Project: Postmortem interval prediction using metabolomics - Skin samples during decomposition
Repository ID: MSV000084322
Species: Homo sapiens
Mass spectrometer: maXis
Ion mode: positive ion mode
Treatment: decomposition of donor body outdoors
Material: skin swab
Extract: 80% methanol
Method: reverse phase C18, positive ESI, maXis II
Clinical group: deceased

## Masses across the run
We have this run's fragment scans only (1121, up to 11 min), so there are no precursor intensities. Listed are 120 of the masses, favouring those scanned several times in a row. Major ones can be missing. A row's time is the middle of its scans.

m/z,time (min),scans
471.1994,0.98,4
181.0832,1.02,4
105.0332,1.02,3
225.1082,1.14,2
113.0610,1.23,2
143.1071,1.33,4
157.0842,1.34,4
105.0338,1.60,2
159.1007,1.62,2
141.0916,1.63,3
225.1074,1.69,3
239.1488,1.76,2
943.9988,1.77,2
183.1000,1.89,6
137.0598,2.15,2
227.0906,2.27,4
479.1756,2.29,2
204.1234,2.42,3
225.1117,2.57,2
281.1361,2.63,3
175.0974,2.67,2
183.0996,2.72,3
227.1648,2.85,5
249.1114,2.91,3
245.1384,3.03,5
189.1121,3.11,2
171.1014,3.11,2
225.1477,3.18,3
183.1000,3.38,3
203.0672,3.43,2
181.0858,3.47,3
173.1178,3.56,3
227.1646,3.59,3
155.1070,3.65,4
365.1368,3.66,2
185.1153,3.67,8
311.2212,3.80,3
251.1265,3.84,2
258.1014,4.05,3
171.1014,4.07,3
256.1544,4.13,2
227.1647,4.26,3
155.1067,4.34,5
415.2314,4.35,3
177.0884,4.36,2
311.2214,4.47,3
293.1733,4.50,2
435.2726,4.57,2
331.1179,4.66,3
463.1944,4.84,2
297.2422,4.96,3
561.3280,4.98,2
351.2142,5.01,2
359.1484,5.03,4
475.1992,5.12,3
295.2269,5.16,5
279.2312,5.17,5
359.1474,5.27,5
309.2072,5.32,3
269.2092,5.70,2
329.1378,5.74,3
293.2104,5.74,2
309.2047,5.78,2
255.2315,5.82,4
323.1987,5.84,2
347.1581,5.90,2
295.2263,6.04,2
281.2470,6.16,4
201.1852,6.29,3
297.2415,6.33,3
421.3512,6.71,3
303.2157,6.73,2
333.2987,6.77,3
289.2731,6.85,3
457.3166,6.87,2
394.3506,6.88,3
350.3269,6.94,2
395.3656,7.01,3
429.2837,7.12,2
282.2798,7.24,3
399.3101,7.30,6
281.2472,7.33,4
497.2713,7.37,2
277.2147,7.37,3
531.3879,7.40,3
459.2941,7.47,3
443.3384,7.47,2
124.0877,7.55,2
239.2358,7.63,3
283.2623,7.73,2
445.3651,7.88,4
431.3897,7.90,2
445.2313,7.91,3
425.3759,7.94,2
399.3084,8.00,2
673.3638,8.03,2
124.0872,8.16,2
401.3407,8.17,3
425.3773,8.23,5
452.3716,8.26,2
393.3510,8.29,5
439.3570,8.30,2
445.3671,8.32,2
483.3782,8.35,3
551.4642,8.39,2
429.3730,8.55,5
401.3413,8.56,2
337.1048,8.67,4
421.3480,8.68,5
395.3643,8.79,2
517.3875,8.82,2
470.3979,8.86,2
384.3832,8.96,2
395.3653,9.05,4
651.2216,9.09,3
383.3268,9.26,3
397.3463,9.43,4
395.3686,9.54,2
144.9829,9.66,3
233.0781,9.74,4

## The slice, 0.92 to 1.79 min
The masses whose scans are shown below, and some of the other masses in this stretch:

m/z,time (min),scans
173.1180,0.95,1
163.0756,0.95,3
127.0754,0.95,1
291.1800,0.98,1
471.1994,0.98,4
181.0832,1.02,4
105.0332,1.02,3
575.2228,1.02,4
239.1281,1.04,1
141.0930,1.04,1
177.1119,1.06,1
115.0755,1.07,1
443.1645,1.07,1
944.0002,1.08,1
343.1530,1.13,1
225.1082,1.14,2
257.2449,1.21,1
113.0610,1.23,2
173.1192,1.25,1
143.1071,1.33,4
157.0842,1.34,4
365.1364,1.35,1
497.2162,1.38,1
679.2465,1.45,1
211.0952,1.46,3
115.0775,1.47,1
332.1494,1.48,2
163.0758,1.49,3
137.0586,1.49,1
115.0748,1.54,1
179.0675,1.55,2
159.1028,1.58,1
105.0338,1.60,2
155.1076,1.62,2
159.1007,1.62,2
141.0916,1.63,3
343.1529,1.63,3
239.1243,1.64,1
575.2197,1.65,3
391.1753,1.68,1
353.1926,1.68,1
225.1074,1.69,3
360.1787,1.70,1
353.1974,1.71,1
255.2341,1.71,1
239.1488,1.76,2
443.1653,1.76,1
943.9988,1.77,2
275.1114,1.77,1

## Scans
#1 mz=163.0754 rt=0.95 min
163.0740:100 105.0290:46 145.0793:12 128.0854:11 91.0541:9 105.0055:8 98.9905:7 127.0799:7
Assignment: Best ion formula, uncertain: C10H11O2+.

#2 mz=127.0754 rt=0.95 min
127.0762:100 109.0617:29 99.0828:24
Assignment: Composition C7H11O2+; not identified further. A better scan would help confirm this.

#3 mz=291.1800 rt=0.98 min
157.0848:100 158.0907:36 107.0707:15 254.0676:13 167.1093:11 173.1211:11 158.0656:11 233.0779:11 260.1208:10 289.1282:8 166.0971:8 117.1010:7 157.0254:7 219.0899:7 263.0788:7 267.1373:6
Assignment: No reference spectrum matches. Ranked ion formulas (unconfirmed): C15H23N4O2+, score 0.28. Small ions: 117.1010 C5H13N2O+.

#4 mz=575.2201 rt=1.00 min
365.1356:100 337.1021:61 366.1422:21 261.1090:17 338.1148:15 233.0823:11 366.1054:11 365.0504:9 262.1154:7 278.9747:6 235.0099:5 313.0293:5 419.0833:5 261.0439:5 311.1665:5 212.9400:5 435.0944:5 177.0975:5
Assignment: Likely formula C31H36O9 ([M+Na]+, ion C31H36NaO9+).
Assigned peaks:
  233.0823 C13H13O4+
  235.0099 C7H7O9+
  261.1090 C13H18NaO4+
  311.1665 C20H23O3+
  337.1021 C18H18NaO5+

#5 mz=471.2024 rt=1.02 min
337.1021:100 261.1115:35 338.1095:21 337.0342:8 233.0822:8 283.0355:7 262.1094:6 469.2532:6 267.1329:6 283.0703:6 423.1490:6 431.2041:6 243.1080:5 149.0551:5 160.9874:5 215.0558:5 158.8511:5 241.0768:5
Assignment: Best ion formula, uncertain: C24H32NaO8+. A better scan would help confirm this.
Assigned peaks:
  215.0558 C9H11O6+
  233.0822 C13H13O4+
  243.1080 C8H19O8+
  267.1329 C16H20NaO2+
  337.1021 C18H18NaO5+ (C6H14O3 lost)

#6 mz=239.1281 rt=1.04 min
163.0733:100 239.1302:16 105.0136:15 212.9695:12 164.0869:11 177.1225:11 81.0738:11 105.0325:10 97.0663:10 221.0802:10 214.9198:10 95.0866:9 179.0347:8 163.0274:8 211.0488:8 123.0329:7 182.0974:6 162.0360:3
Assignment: Composition C13H19O4+; not identified further. A better scan would help confirm this. Much of the strong signal is not assigned to this ion.

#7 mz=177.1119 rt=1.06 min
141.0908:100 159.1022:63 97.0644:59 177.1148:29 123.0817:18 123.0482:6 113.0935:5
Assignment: Likely formula C8H16O4 ([M+H]+, ion C8H17O4+). A better scan would help confirm this.
Structure candidates for C8H16O4 [M+H]+, most likely first:
  CC(O)C1(O)CCC(O)OC1C (in silico), p=0.07
  2,3-Dihydropyrenophorolic acid, CC(O)CCC(O)CCC(=O)O, p=0.04
  something else, p=0.89
Assigned peaks:
  97.0644 C6H9O+
  123.0817 C8H11O+ (3 H2O lost)
  141.0908 C8H13O2+ (2 H2O lost)
  159.1022 C8H15O3+ (H2O lost)

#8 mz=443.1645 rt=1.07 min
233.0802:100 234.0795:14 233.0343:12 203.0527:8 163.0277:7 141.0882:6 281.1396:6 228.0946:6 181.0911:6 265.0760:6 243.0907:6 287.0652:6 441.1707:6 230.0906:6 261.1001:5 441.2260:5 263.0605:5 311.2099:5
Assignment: Composition C22H28NaO8+; not identified further. A better scan would help confirm this.
Assigned peaks:
  141.0882 C6H14NaO2+
  203.0527 C6H12NaO6+
  281.1396 C15H21O5+ (C7H7NaO3 lost)

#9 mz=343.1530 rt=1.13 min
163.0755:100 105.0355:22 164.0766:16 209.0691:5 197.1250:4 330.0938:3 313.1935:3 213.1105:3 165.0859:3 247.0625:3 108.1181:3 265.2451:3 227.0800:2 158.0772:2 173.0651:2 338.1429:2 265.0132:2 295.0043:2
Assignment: [M+H]+ of C20H22O5; best candidate, uncertain: Di(propylene glycol) dibenzoate, CC(COCC(C)OC(=O)c1ccccc1)OC(=O)c1ccccc1. A better scan would help confirm this.
Structure candidates for C20H22O5 [M+H]+, most likely first:
  Di(propylene glycol) dibenzoate, CC(COCC(C)OC(=O)c1ccccc1)OC(=O)c1ccccc1, p=0.52
  2-(2-benzoyloxypropoxy)propyl benzoate, CC(COC(=O)c1ccccc1)OCC(C)OC(=O)c1ccccc1, p=0.07
  3-(3-benzoyloxypropoxy)propyl benzoate, O=C(OCCCOCCCOC(=O)c1ccccc1)c1ccccc1, p=0.04
  something else, p=0.37
Assigned peaks:
  163.0755 C10H11O2+ (C10H12O3 lost)

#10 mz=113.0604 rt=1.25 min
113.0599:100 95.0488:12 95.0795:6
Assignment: Likely formula C6H8O2 ([M+H]+, ion C6H9O2+). A better scan would help confirm this.
Structure candidates for C6H8O2 [M+H]+, most likely first:
  Parasorbic acid, CC1CC=CC(=O)O1, p=0.23
  something else, p=0.77
Assigned peaks:
  95.0488 C6H7O+ (H2O lost)
  113.0599 precursor

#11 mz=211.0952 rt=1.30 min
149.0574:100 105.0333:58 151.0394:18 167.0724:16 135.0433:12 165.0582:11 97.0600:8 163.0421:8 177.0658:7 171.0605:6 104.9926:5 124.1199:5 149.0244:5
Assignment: Composition C11H15O4+; not identified further. A better scan would help confirm this. Much of the strong signal is not assigned to this ion.

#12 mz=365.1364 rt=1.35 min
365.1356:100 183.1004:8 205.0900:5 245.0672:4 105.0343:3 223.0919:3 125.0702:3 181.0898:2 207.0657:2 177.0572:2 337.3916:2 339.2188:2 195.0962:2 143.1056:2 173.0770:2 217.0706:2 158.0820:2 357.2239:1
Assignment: Best ion formula, uncertain: C20H22NaO5+. A better scan would help confirm this.

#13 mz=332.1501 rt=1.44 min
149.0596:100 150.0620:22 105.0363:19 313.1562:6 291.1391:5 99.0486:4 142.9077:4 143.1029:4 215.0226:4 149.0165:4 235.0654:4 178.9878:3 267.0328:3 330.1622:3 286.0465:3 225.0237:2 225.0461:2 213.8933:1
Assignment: Composition C18H22NO5+; not identified further. A better scan would help confirm this.
Assigned peaks:
  149.0596 C9H9O2+ (C9H13NO3 lost)

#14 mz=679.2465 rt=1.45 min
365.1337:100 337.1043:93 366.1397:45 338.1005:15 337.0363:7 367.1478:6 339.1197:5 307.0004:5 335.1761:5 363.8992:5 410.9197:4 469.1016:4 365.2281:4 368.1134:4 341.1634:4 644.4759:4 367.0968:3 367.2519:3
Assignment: Best ion formula, uncertain: C35H35N8O5S+. A better scan would help confirm this.
Structure candidates for C35H34N8O5S [M+H]+, most likely first:
  [C-]#[N+]C(=Cc1cc2c(s1)-c1ccc(N(C)CCOC(=O)NCc3ccc(COc4nc(N)nc5nc[nH]c45)cc3)cc1C2(C)C)C(=O)OC, p=0.18
  COC(=O)C(C#N)=Cc1cc2c(s1)-c1ccc(N(C)CCOC(=O)NCc3ccc(COc4nc(N)nc5nc[nH]c45)cc3)cc1C2(C)C, p=0.08
  something else, p=0.74

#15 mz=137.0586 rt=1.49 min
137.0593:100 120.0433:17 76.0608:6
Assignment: Best ion formula, uncertain: C8H9O2+. A better scan would help confirm this.

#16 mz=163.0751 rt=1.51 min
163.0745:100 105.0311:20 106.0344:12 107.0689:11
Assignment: Best ion formula, uncertain: C10H11O2+.

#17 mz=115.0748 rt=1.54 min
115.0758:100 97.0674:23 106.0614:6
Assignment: Best ion formula, uncertain: C6H11O2+. Possibly formed in the source.

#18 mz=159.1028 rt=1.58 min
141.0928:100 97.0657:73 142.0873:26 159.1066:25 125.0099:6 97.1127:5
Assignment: Likely formula C8H14O3 ([M+H]+, ion C8H15O3+). A better scan would help confirm this.
Structure candidates for C8H14O3 [M+H]+, most likely first:
  1,3,4,4a,5,6,8,8a-octahydropyrano[3,4-c]pyran-3-ol, OC1CC2CCOCC2CO1, p=0.08
  1,4-dioxaspiro[4.5]decan-6-ol, OC1CCCCC12OCCO2, p=0.04
  1,7,10-trioxaspiro[4.6]undecane, C1COC2(C1)COCCOC2, p=0.04
  something else, p=0.84
Assigned peaks:
  97.0657 C6H9O+ (C2H6O2 lost)
  141.0928 C8H13O2+ (H2O lost)

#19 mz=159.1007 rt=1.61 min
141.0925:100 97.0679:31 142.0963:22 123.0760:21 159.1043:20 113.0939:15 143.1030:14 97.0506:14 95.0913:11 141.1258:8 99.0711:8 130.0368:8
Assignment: Composition C8H15O3+; not identified further. A better scan would help confirm this.

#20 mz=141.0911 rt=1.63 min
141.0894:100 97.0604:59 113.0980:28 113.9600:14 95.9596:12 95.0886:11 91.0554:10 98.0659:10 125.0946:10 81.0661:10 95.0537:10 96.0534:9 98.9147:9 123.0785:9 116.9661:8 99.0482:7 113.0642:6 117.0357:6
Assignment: Composition C8H13O2+; not identified further. A better scan would help confirm this.

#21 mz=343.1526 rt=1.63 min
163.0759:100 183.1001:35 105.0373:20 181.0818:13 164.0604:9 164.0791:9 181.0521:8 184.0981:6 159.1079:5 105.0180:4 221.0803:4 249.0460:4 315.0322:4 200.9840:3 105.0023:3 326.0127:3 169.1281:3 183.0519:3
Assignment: [M+H]+ of C20H22O5; best candidate, uncertain: Di(propylene glycol) dibenzoate, CC(COCC(C)OC(=O)c1ccccc1)OC(=O)c1ccccc1. Likely class: Benzene and substituted derivatives.
Structure candidates for C20H22O5 [M+H]+, most likely first:
  Di(propylene glycol) dibenzoate, CC(COCC(C)OC(=O)c1ccccc1)OC(=O)c1ccccc1, p=0.55
  2-(2-benzoyloxypropoxy)propyl benzoate, CC(COC(=O)c1ccccc1)OCC(C)OC(=O)c1ccccc1, p=0.20
  3-(3-benzoyloxypropoxy)propyl benzoate, O=C(OCCCOCCCOC(=O)c1ccccc1)c1ccccc1, p=0.06
  2-(1-benzoyloxypropan-2-yloxy)propyl benzoate, CC(COC(=O)c1ccccc1)OC(C)COC(=O)c1ccccc1, p=0.06
  something else, p=0.13
Assigned peaks:
  105.0180 C3H5O4+
  163.0759 C10H11O2+ (C10H12O3 lost)
  183.1001 C10H15O3+ (C10H8O2 lost)
  221.0803 C12H13O4+ (C8H10O lost)

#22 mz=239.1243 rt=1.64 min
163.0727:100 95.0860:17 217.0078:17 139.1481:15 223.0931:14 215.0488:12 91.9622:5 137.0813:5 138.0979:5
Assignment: Best ion formula, uncertain: C11H20NaO4+.
Assigned peaks:
  95.0860 C7H11+ (C4H9NaO4 lost)
  137.0813 C5H13O4+ (C6H7Na lost)
  163.0727 C8H12NaO2+ (C3H8O2 lost)
  223.0931 C10H16NaO4+ (CH4 lost)

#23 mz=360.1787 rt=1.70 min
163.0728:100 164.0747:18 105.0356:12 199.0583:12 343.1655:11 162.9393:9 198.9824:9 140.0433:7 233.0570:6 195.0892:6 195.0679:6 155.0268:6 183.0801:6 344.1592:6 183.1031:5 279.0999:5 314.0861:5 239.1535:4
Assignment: Best ion formula, uncertain: C20H26NO5+. A better scan would help confirm this. Much of the strong signal is not assigned to this ion.

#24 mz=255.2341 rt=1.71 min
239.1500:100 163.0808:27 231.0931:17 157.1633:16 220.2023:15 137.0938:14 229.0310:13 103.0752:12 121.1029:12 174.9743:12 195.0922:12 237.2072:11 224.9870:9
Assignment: Best ion formula, uncertain: C16H31O2+. A better scan would help confirm this. Much of the strong signal is not assigned to this ion.

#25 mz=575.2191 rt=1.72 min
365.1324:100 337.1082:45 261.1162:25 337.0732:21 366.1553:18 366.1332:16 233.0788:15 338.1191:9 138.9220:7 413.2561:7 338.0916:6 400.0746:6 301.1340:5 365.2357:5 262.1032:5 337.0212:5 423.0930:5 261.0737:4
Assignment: Best ion formula, uncertain: C31H36NaO9+. A better scan would help confirm this.
Assigned peaks:
  337.0732 C19H13O6+
  365.1324 C20H22NaO5+

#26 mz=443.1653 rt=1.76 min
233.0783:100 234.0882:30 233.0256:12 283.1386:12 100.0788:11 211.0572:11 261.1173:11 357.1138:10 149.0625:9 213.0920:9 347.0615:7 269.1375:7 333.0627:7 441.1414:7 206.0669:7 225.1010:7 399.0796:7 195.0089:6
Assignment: Composition C22H28NaO8+; not identified further. A better scan would help confirm this.
Assigned peaks:
  211.0572 C8H12NaO5+
  213.0920 C14H13O2+
  233.0783 C11H14NaO4+
  283.1386 C11H23O8+ (C11H5Na lost)

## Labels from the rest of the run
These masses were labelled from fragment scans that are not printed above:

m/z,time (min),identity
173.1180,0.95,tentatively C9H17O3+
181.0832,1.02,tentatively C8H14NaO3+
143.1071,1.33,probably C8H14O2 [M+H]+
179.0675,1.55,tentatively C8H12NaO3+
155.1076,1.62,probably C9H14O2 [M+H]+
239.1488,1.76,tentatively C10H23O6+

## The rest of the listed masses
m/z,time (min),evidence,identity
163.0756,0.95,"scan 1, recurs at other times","tentatively C10H11O2+ (perhaps background, or a peak's tail)"
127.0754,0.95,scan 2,probably C7H11O2+
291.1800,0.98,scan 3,unlabelled
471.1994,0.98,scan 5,tentatively C24H32NaO8+
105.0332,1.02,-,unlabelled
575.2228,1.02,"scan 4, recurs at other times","probably C31H36O9 [M+Na]+ (perhaps background, or a peak's tail)"
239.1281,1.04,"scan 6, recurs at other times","probably C13H19O4+ (the spectrum may be mixed) (perhaps background, or a peak's tail)"
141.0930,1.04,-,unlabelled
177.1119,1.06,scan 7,probably C8H16O4 [M+H]+
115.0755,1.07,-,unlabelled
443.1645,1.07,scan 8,probably C22H28NaO8+
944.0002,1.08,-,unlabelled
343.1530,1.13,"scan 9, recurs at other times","tentatively Di(propylene glycol) dibenzoate, C20H22O5 [M+H]+, usually a lab contaminant (perhaps background, or a peak's tail)"
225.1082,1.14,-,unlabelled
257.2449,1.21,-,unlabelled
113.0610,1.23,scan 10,probably C6H8O2 [M+H]+
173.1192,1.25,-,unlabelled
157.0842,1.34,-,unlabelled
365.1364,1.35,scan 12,tentatively C20H22NaO5+
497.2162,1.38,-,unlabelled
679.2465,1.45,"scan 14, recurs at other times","tentatively C35H35N8O5S+ (perhaps background, or a peak's tail)"
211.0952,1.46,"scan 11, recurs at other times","probably C11H15O4+ (the spectrum may be mixed) (perhaps background, or a peak's tail)"
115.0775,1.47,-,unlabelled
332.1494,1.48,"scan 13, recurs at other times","probably C18H22NO5+ (perhaps background, or a peak's tail)"
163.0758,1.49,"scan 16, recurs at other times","tentatively C10H11O2+ (perhaps background, or a peak's tail)"
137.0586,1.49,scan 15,tentatively C8H9O2+
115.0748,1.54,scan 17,tentatively C6H11O2+
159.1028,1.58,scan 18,probably C8H14O3 [M+H]+
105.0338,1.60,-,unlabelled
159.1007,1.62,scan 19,probably C8H15O3+
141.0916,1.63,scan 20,probably C8H13O2+
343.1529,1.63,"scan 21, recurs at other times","tentatively Di(propylene glycol) dibenzoate, C20H22O5 [M+H]+, usually a lab contaminant (perhaps background, or a peak's tail)"
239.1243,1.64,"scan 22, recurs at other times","tentatively C11H20NaO4+ (perhaps background, or a peak's tail)"
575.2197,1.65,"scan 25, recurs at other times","tentatively C31H36NaO9+ (perhaps background, or a peak's tail)"
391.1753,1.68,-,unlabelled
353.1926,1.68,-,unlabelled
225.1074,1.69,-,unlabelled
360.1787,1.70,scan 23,tentatively C20H26NO5+ (the spectrum may be mixed)
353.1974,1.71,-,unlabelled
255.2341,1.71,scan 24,tentatively C16H31O2+ (the spectrum may be mixed)
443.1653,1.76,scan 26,probably C22H28NaO8+
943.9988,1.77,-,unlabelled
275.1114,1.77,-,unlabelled